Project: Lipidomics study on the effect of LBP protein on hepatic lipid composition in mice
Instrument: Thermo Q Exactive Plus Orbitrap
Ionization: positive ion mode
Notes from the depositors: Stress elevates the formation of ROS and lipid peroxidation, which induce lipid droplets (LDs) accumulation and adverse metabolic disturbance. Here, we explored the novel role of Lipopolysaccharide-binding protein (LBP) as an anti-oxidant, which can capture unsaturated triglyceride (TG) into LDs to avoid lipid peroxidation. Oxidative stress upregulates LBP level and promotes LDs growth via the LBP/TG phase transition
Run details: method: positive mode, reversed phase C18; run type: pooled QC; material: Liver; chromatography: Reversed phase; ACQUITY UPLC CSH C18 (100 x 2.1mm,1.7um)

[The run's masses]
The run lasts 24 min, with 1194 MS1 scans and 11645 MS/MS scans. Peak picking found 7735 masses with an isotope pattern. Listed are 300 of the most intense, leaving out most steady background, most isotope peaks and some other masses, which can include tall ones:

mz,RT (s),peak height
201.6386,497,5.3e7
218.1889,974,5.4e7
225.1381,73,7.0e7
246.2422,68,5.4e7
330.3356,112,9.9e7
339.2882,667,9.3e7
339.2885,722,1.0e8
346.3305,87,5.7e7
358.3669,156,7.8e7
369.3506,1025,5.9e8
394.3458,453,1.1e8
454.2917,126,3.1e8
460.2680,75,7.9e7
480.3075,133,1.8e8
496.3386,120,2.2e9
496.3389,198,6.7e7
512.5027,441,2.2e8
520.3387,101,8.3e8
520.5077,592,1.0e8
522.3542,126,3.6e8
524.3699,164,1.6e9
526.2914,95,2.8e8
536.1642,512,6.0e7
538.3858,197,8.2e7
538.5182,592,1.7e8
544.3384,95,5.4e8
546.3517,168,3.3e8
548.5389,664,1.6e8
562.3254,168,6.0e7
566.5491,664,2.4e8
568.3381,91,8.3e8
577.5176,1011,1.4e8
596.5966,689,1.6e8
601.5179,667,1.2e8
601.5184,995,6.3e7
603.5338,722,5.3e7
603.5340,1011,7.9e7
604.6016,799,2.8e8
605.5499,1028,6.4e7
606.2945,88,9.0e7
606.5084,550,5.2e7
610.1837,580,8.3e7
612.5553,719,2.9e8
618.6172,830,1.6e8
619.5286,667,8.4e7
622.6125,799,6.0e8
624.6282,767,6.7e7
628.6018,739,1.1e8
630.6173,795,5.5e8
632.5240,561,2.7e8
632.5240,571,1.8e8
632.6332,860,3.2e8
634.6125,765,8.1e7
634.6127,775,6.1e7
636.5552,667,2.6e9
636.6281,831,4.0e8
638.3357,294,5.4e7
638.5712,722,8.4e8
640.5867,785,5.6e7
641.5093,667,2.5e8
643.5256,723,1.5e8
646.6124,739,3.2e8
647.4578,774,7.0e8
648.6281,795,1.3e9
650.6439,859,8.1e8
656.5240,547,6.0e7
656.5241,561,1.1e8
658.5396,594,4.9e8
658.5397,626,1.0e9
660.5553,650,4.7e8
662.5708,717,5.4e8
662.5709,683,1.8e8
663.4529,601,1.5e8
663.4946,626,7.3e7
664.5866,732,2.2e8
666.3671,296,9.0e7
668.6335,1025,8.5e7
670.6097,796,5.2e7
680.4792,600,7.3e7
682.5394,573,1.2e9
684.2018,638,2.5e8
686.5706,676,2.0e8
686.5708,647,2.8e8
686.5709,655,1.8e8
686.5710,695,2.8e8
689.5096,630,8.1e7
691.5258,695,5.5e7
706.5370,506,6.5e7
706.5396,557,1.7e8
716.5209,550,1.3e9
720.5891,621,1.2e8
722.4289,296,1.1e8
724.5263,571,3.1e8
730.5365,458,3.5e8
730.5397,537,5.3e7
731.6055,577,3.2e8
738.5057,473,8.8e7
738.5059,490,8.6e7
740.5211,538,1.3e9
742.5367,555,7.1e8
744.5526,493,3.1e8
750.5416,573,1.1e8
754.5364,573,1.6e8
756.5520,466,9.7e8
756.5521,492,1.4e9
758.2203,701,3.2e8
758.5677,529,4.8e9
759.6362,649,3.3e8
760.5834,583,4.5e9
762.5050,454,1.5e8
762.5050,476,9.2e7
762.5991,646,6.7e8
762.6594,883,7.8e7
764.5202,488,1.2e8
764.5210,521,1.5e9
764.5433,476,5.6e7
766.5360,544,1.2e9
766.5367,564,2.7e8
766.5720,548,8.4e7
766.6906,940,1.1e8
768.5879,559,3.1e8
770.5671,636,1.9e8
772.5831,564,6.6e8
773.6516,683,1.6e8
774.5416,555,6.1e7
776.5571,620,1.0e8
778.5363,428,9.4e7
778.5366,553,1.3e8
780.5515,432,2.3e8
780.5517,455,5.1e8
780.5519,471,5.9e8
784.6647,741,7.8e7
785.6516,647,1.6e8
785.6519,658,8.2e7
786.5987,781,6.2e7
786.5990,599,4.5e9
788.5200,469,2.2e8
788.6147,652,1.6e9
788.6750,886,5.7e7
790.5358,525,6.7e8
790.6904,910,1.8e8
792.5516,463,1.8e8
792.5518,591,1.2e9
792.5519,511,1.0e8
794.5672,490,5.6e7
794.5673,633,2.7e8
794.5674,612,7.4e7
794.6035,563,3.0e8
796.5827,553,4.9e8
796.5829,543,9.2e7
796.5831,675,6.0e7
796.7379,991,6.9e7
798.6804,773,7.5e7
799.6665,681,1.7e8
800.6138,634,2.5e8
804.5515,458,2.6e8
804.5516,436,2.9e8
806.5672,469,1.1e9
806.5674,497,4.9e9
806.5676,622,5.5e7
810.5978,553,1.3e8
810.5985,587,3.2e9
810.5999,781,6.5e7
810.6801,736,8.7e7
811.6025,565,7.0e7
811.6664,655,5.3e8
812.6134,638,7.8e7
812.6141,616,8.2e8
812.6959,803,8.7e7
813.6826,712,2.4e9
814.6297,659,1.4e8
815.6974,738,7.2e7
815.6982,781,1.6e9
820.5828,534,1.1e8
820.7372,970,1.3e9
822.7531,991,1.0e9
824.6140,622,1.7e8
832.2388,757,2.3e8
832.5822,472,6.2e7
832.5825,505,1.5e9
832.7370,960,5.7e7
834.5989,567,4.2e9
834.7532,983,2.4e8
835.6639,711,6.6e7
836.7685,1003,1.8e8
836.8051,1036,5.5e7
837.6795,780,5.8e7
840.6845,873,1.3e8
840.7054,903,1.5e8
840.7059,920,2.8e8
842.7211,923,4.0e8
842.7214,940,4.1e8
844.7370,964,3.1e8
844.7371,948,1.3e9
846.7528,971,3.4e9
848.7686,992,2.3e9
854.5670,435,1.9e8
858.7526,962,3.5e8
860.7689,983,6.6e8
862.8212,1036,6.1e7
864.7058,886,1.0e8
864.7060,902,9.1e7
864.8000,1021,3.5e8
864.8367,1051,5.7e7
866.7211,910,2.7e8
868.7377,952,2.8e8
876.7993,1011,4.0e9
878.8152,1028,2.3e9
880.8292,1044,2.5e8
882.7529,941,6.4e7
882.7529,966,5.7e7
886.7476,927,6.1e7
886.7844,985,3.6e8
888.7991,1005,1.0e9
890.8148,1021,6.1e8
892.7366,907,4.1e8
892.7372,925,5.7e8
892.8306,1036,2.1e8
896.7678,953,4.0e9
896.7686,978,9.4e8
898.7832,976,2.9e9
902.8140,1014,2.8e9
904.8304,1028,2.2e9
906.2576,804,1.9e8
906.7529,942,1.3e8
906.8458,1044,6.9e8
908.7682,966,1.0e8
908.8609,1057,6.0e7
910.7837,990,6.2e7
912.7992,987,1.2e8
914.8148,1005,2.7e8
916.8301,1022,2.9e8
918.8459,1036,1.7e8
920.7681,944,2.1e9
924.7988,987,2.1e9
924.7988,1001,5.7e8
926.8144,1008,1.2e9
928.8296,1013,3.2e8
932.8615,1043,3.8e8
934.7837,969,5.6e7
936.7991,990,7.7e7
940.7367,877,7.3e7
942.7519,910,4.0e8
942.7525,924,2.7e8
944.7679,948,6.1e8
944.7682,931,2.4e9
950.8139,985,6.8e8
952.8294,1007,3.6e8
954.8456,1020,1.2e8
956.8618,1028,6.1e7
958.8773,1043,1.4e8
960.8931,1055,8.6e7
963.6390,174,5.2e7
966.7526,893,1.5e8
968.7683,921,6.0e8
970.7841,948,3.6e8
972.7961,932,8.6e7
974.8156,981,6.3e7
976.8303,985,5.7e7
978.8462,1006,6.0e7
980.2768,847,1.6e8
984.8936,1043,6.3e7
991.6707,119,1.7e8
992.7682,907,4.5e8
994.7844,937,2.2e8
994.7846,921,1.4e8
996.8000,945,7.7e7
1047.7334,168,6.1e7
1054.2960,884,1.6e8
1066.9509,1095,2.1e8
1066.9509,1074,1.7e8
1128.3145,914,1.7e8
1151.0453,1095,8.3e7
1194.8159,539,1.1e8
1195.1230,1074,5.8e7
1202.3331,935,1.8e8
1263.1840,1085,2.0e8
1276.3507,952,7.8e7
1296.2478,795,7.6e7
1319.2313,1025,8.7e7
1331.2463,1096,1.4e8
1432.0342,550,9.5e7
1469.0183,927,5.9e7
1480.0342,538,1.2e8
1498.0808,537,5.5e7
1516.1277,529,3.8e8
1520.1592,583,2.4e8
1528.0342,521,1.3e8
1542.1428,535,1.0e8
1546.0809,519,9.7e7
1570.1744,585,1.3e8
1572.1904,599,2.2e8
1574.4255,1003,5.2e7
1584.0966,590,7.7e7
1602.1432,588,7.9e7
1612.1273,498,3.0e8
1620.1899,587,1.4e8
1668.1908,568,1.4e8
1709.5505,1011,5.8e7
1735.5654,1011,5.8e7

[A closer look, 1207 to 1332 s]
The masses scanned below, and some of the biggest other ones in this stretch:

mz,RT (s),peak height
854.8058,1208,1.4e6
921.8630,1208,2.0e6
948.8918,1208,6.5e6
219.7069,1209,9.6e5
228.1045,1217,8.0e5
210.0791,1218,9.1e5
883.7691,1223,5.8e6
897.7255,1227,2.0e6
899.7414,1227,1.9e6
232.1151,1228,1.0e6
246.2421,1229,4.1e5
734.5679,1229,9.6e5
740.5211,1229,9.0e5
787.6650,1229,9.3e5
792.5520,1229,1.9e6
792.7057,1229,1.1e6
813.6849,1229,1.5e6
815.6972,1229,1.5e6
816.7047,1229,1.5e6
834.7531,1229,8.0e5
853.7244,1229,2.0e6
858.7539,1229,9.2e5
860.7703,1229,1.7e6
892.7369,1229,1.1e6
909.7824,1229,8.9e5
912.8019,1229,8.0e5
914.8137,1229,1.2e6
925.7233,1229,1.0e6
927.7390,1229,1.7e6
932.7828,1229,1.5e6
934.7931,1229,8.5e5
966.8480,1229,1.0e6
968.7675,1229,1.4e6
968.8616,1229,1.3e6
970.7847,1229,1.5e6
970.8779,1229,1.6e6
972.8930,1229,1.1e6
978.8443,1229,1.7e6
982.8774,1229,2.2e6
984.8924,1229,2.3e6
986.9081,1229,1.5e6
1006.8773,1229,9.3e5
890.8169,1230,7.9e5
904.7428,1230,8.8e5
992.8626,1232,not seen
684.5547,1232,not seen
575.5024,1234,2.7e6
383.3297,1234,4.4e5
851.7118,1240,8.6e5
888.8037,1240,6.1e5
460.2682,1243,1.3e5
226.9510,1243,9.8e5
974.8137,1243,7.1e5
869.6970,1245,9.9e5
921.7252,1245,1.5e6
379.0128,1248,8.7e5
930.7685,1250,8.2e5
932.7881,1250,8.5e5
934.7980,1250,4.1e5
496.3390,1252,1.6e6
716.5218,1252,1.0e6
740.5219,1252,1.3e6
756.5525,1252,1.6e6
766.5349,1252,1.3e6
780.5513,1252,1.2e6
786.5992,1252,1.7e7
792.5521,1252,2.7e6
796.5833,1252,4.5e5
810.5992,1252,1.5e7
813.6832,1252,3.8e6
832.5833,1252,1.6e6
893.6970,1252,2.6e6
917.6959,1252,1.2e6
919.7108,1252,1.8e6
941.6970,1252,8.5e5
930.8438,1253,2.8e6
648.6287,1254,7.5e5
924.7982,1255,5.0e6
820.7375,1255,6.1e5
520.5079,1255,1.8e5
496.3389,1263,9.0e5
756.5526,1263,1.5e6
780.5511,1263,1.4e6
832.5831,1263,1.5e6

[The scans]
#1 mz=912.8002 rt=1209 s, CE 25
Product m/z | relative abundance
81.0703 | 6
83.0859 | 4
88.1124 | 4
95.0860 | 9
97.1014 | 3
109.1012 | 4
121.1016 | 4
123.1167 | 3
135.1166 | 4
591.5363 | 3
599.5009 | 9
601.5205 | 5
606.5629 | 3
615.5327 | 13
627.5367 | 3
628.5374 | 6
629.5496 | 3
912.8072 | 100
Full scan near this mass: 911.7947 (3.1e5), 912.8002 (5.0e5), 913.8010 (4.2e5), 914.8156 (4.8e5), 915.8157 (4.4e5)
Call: Low-mass fragments fit 135.1166 C10H15+, 123.1167 C9H15+, 121.1016 C9H13+, 109.1012 C8H13+, 97.1014 C7H13+, 95.0860 C7H11+, 88.1124 C5H14N+, 83.0859 C6H11+, 81.0703 C6H9+.

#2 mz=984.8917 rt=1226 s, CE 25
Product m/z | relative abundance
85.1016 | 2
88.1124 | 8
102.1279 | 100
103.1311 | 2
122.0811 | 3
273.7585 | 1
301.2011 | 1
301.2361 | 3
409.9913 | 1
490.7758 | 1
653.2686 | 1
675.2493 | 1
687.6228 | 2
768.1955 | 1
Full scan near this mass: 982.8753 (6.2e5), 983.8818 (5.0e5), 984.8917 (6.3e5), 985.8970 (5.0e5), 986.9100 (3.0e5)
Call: Best ion formula, uncertain: C63H118NO6+.

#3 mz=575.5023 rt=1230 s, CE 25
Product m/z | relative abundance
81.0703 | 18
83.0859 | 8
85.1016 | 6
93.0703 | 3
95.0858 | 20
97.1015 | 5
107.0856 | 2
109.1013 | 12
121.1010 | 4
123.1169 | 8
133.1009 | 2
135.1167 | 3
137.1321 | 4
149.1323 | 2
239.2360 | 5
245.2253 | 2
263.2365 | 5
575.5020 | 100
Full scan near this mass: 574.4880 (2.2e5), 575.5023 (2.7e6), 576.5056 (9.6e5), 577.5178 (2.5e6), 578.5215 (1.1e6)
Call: Ion formula C37H67O4+; adduct and structure open. Likely class: Glycerolipids.
Peak assignments:
  575.5020: C37H67O4+ (precursor)
  263.2365: C18H31O+
  149.1323: C11H17+
  137.1321: C10H17+
  135.1167: C10H15+
  133.1009: C10H13+
  123.1169: C9H15+
  121.1010: C9H13+
  109.1013: C8H13+
  107.0856: C8H11+
  97.1015: C7H13+
  95.0858: C7H11+
  93.0703: C7H9+
  85.1016: C6H13+
  83.0859: C6H11+
  81.0703: C6H9+

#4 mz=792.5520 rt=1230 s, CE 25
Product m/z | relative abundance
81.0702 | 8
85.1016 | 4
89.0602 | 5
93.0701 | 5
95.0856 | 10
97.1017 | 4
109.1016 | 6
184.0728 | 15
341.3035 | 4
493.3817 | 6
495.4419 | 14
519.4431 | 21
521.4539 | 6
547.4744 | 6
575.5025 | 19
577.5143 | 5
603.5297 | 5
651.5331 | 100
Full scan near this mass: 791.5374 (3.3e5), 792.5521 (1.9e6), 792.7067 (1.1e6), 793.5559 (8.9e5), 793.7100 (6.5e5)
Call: Ion formula C45H79NO8P+; adduct and structure open.

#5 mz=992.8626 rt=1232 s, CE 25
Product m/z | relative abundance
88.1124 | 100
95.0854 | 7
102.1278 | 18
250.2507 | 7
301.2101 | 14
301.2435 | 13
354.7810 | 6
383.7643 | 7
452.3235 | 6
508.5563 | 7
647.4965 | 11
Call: Best ion formula, uncertain: C64H114NO6+.
Peak assignments:
  95.0854: C7H11+

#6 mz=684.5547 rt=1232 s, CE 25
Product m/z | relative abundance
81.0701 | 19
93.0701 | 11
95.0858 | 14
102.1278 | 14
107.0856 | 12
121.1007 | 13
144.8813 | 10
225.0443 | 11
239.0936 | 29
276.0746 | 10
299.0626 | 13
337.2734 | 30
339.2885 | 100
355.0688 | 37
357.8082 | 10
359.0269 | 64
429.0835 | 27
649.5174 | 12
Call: Ion formula C43H74NO5+; adduct and structure open.
Peak assignments:
  649.5174: C43H69O4+ loss of H2O + NH3
  339.2885: C21H39O3+
  337.2734: C21H37O3+
  239.0936: C15H13NO2+•
  121.1007: C9H13+
  107.0856: C8H11+
  95.0858: C7H11+
  93.0701: C7H9+
  81.0701: C6H9+

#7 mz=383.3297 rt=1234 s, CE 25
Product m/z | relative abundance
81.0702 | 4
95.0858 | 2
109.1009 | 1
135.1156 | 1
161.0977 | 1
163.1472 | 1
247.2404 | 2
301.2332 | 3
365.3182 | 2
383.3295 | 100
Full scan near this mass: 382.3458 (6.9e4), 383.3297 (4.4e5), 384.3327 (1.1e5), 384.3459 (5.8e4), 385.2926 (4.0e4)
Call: Ion formula C27H43O+; adduct and structure open. A better scan would help confirm this.

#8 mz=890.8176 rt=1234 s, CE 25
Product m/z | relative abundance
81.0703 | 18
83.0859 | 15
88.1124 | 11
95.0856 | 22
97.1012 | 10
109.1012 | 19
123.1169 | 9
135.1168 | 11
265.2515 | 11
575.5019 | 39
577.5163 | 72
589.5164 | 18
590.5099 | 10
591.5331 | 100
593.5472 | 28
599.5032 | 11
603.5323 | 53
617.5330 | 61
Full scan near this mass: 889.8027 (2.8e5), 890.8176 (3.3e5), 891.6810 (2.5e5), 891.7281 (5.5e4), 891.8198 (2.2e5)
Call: Ion formula C56H108NO6+; adduct and structure open. A better scan would help confirm this.

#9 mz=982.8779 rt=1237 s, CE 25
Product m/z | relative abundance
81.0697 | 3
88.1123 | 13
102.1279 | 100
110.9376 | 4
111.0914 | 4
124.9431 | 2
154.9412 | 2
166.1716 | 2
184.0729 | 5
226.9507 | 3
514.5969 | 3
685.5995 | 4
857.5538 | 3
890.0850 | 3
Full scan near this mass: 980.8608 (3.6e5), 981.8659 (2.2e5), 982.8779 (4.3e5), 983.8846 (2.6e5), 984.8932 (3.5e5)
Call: Best ion formula, uncertain: C63H116NO6+. A better scan would help confirm this.

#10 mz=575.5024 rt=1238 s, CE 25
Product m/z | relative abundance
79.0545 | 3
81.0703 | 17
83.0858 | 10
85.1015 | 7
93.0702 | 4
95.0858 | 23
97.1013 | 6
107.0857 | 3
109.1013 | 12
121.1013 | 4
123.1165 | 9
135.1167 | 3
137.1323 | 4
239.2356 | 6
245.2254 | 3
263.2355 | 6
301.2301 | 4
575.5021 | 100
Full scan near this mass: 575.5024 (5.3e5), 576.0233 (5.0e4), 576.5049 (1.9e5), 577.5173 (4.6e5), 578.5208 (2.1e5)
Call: Likely formula C37H68O5 ([M+H-H2O]+, ion C37H67O4+). Likely class: Glycerolipids.
Peak assignments:
  575.5021: C37H67O4+ (precursor)
  137.1323: C10H17+
  135.1167: C10H15+
  123.1165: C9H15+
  121.1013: C9H13+
  109.1013: C8H13+
  107.0857: C8H11+
  97.1013: C7H13+
  95.0858: C7H11+
  93.0702: C7H9+
  85.1015: C6H13+
  83.0858: C6H11+
  81.0703: C6H9+
  79.0545: C6H7+

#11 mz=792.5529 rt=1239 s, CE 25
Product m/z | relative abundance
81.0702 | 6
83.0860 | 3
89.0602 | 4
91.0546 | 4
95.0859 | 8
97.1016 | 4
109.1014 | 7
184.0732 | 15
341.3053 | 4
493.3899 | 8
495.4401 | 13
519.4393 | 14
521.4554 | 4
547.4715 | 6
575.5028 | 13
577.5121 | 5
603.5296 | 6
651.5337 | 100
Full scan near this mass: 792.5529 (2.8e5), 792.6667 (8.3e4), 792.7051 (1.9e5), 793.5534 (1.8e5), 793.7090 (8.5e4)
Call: Ion formula C45H79NO8P+; adduct and structure open.

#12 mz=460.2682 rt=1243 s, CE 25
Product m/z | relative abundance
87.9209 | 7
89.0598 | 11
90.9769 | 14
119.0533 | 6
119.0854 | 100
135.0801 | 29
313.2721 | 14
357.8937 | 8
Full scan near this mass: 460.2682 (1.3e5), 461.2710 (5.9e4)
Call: Low-mass fragments fit 119.0854 C9H11+, 89.0598 C4H9O2+.

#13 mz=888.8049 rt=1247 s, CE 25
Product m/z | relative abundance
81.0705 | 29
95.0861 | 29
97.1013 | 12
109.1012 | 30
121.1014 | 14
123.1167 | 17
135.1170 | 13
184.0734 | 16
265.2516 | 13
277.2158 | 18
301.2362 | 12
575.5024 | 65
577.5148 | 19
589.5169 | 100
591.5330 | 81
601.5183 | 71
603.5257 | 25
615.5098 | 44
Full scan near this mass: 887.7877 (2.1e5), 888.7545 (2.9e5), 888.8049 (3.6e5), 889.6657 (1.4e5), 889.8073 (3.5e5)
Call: Low-mass fragments fit 135.1170 C10H15+, 123.1167 C9H15+, 121.1014 C9H13+, 109.1012 C8H13+, 97.1013 C7H13+, 95.0861 C7H11+, 81.0705 C6H9+.

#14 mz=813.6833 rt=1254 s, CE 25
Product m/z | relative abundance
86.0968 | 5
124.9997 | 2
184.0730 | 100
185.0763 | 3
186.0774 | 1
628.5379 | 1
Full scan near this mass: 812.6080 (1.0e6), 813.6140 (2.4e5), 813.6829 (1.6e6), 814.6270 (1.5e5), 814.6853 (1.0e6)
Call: Level 3: SM 42:2;O2 | C47H93N2O6P | [M+H]+.
Peak assignments:
  184.0730: C5H15NO4P+
  86.0968: C5H12N+

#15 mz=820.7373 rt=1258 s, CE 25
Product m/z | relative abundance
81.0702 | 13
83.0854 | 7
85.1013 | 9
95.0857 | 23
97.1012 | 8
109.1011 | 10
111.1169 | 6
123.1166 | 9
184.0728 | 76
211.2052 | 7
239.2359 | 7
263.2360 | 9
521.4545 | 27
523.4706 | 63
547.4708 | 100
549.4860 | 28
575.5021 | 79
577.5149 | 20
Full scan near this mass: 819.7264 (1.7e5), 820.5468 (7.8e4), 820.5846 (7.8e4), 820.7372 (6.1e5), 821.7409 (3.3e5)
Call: Lipid: TG 48:2 (C51H94O6, [M+NH4]+).
Peak assignments:
  575.5021: C37H67O4+
  547.4708: C35H63O4+
  211.2052: C14H27O+
  123.1166: C9H15+
  111.1169: C8H15+
  109.1011: C8H13+
  97.1012: C7H13+
  95.0857: C7H11+
  85.1013: C6H13+
  83.0854: C6H11+
  81.0702: C6H9+

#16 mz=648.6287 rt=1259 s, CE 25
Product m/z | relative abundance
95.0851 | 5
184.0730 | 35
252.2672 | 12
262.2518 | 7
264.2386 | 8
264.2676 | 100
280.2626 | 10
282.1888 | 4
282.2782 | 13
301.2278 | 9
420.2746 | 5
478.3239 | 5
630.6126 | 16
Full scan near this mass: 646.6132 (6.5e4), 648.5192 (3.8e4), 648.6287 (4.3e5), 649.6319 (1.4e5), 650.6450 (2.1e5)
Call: [M+H]+ of Cer 18:1;O2/24:1, C42H81NO3 (rule-based lipid annotation).
Peak assignments:
  95.0851: C7H11+

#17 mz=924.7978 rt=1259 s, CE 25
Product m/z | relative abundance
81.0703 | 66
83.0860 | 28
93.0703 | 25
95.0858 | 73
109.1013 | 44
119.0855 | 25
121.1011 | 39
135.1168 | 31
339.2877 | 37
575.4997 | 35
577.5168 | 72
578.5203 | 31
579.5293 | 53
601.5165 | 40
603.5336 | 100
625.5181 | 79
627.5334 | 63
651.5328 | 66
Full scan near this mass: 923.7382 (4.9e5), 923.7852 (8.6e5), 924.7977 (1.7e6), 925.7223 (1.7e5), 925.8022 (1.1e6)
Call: Level 3: TG 56:6 | C59H102O6 | [M+NH4]+. Only the total of carbons and double bonds is known.
Peak assignments:
  651.5328: C43H71O4+
  627.5334: C41H71O4+
  625.5181: C41H69O4+
  603.5336: C39H71O4+
  135.1168: C10H15+
  121.1011: C9H13+
  119.0855: C9H11+
  109.1013: C8H13+
  95.0858: C7H11+
  93.0703: C7H9+
  83.0860: C6H11+
  81.0703: C6H9+

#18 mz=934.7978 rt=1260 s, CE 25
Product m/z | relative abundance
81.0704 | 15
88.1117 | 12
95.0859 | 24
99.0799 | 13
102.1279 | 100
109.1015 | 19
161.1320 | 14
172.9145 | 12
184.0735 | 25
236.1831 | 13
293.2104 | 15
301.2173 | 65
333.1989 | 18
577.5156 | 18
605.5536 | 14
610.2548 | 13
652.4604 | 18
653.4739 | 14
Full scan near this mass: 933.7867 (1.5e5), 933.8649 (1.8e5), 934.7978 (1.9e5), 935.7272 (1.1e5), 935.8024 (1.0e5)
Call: Low-mass fragments fit 161.1320 C12H17+, 109.1015 C8H13+, 102.1279 C6H16N+, 95.0859 C7H11+, 88.1117 C5H14N+, 81.0704 C6H9+.

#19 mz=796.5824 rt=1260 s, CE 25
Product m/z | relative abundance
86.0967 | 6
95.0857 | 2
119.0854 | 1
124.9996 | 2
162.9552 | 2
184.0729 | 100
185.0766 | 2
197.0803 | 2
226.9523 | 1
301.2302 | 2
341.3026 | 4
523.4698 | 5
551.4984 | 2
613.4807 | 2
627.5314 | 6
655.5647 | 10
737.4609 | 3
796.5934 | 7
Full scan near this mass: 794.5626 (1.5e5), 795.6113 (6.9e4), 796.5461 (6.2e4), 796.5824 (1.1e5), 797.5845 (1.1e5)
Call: Ion formula C45H83NO8P+; adduct and structure open. Likely class: Glycerophospholipids.
Peak assignments:
  796.5934: C45H83NO8P+ (precursor)
  655.5647: C43H75O4+ loss of C2H8NO4P
  184.0729: C5H15NO4P+
  86.0967: C5H12N+

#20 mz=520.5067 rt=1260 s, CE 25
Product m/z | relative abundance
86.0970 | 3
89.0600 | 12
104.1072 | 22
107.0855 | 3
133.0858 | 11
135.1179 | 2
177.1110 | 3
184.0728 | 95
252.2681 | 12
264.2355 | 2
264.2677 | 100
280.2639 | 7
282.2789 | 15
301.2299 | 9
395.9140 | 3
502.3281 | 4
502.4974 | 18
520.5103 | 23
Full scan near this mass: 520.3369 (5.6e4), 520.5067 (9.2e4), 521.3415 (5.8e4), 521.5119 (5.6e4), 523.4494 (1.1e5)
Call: Cer 18:1;O2/16:0, C34H67NO3, [M+H-H2O]+; ceramide by its class-specific fragments.
Peak assignments:
  520.5103: C34H66NO2+ (precursor)
  502.4974: C34H64NO+ loss of H2O
  282.2789: C18H36NO+
  280.2639: C18H34NO+
  252.2681: C17H34N+

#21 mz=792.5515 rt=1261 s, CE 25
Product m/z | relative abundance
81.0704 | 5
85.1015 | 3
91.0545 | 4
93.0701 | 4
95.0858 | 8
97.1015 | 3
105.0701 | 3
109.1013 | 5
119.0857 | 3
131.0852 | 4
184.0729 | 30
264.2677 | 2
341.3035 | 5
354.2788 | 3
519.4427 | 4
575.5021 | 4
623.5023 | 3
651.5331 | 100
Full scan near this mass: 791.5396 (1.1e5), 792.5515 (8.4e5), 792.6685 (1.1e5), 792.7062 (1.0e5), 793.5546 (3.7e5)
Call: Ion formula C45H79NO8P+; adduct and structure open.

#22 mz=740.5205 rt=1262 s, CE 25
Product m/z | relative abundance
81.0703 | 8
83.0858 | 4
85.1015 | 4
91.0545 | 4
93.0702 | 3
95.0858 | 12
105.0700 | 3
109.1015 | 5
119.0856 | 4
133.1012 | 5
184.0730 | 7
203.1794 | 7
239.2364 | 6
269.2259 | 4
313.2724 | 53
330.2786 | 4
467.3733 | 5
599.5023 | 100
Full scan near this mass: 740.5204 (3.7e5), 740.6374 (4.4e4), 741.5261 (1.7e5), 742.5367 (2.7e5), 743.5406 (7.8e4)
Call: Ion formula C41H75NO8P+; adduct and structure open.
Peak assignments:
  599.5023: C39H67O4+ loss of C2H8NO4P
  467.3733: C28H51O5+
  239.2364: C16H31O+
  203.1794: C15H23+
  184.0730: C5H15NO4P+
  133.1012: C10H13+
  119.0856: C9H11+
  109.1015: C8H13+
  95.0858: C7H11+
  81.0703: C6H9+

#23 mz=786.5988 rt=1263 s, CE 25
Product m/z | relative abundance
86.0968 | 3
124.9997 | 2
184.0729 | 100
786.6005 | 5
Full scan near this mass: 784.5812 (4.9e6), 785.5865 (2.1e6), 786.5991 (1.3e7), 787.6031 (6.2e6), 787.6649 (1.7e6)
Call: Ion formula C44H85NO8P+; adduct and structure open.
Peak assignments:
  786.6005: C44H85NO8P+ (precursor)
  184.0729: C5H15NO4P+

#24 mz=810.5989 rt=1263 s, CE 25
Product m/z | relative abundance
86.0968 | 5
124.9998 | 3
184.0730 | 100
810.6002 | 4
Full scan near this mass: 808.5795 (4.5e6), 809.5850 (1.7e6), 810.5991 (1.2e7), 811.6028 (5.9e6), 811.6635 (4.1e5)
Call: Likely formula C46H84NO8P ([M+H]+, ion C46H85NO8P+).
Peak assignments:
  810.6002: C46H85NO8P+ (precursor)
  184.0730: C5H15NO4P+
  86.0968: C5H12N+

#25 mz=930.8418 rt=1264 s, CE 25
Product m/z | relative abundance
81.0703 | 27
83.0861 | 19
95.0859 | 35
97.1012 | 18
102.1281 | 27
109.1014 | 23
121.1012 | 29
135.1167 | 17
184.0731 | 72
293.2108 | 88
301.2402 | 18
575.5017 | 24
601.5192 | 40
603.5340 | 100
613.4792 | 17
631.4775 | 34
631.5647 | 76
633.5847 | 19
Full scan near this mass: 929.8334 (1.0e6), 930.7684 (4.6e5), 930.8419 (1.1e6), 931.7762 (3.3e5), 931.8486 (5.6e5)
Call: Precursor ion composition C59H112NO6+; no structure assigned.
Peak assignments:
  633.5847: C41H77O4+
  631.5647: C41H75O4+
  603.5340: C39H71O4+
  601.5192: C39H69O4+
  301.2402: C20H31NO+•
  293.2108: C18H29O3+
  135.1167: C10H15+
  121.1012: C9H13+
  109.1014: C8H13+
  102.1281: C6H16N+
  97.1012: C7H13+
  95.0859: C7H11+
  83.0861: C6H11+
  81.0703: C6H9+

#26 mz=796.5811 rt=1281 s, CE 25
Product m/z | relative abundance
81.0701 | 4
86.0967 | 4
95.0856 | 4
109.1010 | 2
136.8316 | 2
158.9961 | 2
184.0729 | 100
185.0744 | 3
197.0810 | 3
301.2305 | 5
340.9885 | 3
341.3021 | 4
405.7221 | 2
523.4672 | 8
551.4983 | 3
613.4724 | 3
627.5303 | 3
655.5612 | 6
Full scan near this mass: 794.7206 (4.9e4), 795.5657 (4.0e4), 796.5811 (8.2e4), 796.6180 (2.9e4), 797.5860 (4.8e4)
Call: Ion formula C45H83NO8P+; adduct and structure open.
Peak assignments:
  184.0729: C5H15NO4P+
  95.0856: C7H11+

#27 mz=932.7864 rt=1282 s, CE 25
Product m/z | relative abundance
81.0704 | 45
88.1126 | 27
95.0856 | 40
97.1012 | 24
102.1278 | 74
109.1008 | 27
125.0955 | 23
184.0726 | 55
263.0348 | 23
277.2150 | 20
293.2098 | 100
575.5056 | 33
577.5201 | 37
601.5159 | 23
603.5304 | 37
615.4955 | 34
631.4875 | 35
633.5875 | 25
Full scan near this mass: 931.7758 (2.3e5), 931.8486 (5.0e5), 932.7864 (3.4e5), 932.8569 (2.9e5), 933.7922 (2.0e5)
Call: Low-mass fragments fit 109.1008 C8H13+, 102.1278 C6H16N+, 97.1012 C7H13+, 95.0856 C7H11+, 88.1126 C5H14N+, 81.0704 C6H9+.

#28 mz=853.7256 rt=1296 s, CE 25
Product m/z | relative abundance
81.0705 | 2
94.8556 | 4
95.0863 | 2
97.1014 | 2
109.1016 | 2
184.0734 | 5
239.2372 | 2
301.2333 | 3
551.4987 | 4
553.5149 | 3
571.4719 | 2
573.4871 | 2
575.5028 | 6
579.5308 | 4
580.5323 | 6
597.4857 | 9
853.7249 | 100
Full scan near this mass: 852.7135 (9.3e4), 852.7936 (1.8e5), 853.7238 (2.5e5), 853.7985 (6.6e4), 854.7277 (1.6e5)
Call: Low-mass fragments fit 109.1016 C8H13+, 97.1014 C7H13+, 95.0863 C7H11+, 81.0705 C6H9+.

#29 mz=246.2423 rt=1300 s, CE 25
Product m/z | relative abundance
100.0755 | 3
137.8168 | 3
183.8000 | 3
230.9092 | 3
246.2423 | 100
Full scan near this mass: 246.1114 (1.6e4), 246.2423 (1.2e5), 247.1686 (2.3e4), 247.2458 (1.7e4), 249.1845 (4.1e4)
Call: Best ion formula, uncertain: C14H32NO2+.

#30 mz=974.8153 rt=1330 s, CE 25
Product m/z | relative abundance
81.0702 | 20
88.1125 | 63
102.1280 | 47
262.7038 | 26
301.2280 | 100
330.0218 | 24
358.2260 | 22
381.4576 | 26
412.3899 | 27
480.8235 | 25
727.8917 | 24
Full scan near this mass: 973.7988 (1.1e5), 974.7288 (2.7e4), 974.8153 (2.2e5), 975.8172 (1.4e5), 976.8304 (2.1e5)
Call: Best ion formula, uncertain: C63H108NO6+.

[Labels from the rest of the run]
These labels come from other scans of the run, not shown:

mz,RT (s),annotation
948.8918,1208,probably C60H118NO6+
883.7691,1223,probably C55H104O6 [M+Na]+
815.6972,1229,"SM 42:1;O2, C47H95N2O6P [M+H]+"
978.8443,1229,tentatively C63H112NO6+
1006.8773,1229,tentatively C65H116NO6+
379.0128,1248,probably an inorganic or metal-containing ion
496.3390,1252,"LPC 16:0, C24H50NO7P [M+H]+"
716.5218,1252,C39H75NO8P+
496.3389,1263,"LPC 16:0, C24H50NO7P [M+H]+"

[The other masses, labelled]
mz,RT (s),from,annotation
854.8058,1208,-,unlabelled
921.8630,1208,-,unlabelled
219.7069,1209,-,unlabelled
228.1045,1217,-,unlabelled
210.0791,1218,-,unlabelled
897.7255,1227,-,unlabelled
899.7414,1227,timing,probably [M+K]+ of the molecule that gives 883.7691 (C55H104O6)
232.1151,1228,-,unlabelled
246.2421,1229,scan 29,tentatively C14H32NO2+
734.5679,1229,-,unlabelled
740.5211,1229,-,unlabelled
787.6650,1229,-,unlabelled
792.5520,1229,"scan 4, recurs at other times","probably C45H79NO8P+ (perhaps background, or a peak's tail)"
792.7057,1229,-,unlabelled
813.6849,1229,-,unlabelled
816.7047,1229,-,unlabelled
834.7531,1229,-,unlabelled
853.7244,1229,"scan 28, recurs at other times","unlabelled (perhaps background, or a peak's tail)"
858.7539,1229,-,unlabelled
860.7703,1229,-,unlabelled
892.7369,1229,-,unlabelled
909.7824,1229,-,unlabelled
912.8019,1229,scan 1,unlabelled
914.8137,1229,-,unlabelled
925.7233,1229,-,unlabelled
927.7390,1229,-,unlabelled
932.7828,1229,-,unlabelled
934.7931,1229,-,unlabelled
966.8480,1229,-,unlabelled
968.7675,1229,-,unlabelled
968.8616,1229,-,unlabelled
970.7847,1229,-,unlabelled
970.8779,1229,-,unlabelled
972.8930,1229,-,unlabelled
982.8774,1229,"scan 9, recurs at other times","tentatively C63H116NO6+ (perhaps background, or a peak's tail)"
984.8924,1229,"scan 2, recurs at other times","tentatively C63H118NO6+ (perhaps background, or a peak's tail)"
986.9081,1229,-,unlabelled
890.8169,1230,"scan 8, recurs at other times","probably C56H108NO6+ (perhaps background, or a peak's tail)"
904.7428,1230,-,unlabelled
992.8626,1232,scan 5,"tentatively C64H114NO6+ (not in the survey scan, so doubtful)"
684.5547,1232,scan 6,"C43H74NO5+ (not in the survey scan, so doubtful)"
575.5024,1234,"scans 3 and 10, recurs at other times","probably C37H68O5 [M+H-H2O]+ (perhaps background, or a peak's tail)"
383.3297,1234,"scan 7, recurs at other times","probably C27H43O+ (perhaps background, or a peak's tail)"
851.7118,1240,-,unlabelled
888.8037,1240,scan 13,unlabelled
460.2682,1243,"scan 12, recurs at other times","unlabelled (perhaps background, or a peak's tail)"
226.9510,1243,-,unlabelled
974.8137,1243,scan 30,tentatively C63H108NO6+
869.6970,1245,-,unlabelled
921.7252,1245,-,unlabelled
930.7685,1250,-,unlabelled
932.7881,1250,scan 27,unlabelled
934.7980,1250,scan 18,unlabelled
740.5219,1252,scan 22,C41H75NO8P+
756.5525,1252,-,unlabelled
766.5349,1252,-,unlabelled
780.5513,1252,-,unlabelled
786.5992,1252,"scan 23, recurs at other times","C44H85NO8P+ (perhaps background, or a peak's tail)"
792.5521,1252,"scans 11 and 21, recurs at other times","probably C45H79NO8P+ (perhaps background, or a peak's tail)"
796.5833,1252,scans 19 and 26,C45H83NO8P+
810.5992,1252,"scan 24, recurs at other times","probably C46H84NO8P [M+H]+ (perhaps background, or a peak's tail)"
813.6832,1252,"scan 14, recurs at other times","SM 42:2;O2, C47H93N2O6P [M+H]+ (perhaps background, or a peak's tail)"
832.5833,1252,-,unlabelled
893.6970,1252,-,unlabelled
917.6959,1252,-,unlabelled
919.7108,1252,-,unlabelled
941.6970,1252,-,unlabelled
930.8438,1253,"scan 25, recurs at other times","C59H112NO6+ (perhaps background, or a peak's tail)"
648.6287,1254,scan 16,"Cer 18:1;O2/24:1, C42H81NO3 [M+H]+"
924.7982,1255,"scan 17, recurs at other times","TG 56:6, C59H102O6 [M+NH4]+ (perhaps background, or a peak's tail)"
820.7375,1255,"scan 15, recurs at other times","TG 48:2, C51H94O6 [M+NH4]+ (perhaps background, or a peak's tail)"
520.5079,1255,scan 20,"Cer 18:1;O2/16:0, C34H67NO3 [M+H-H2O]+"
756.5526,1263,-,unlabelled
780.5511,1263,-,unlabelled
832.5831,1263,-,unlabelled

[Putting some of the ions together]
- At 1223 s, 2 masses probably come from one molecule, C55H104O6: 883.7691 [M+Na]+ and 899.7414 [M+K]+.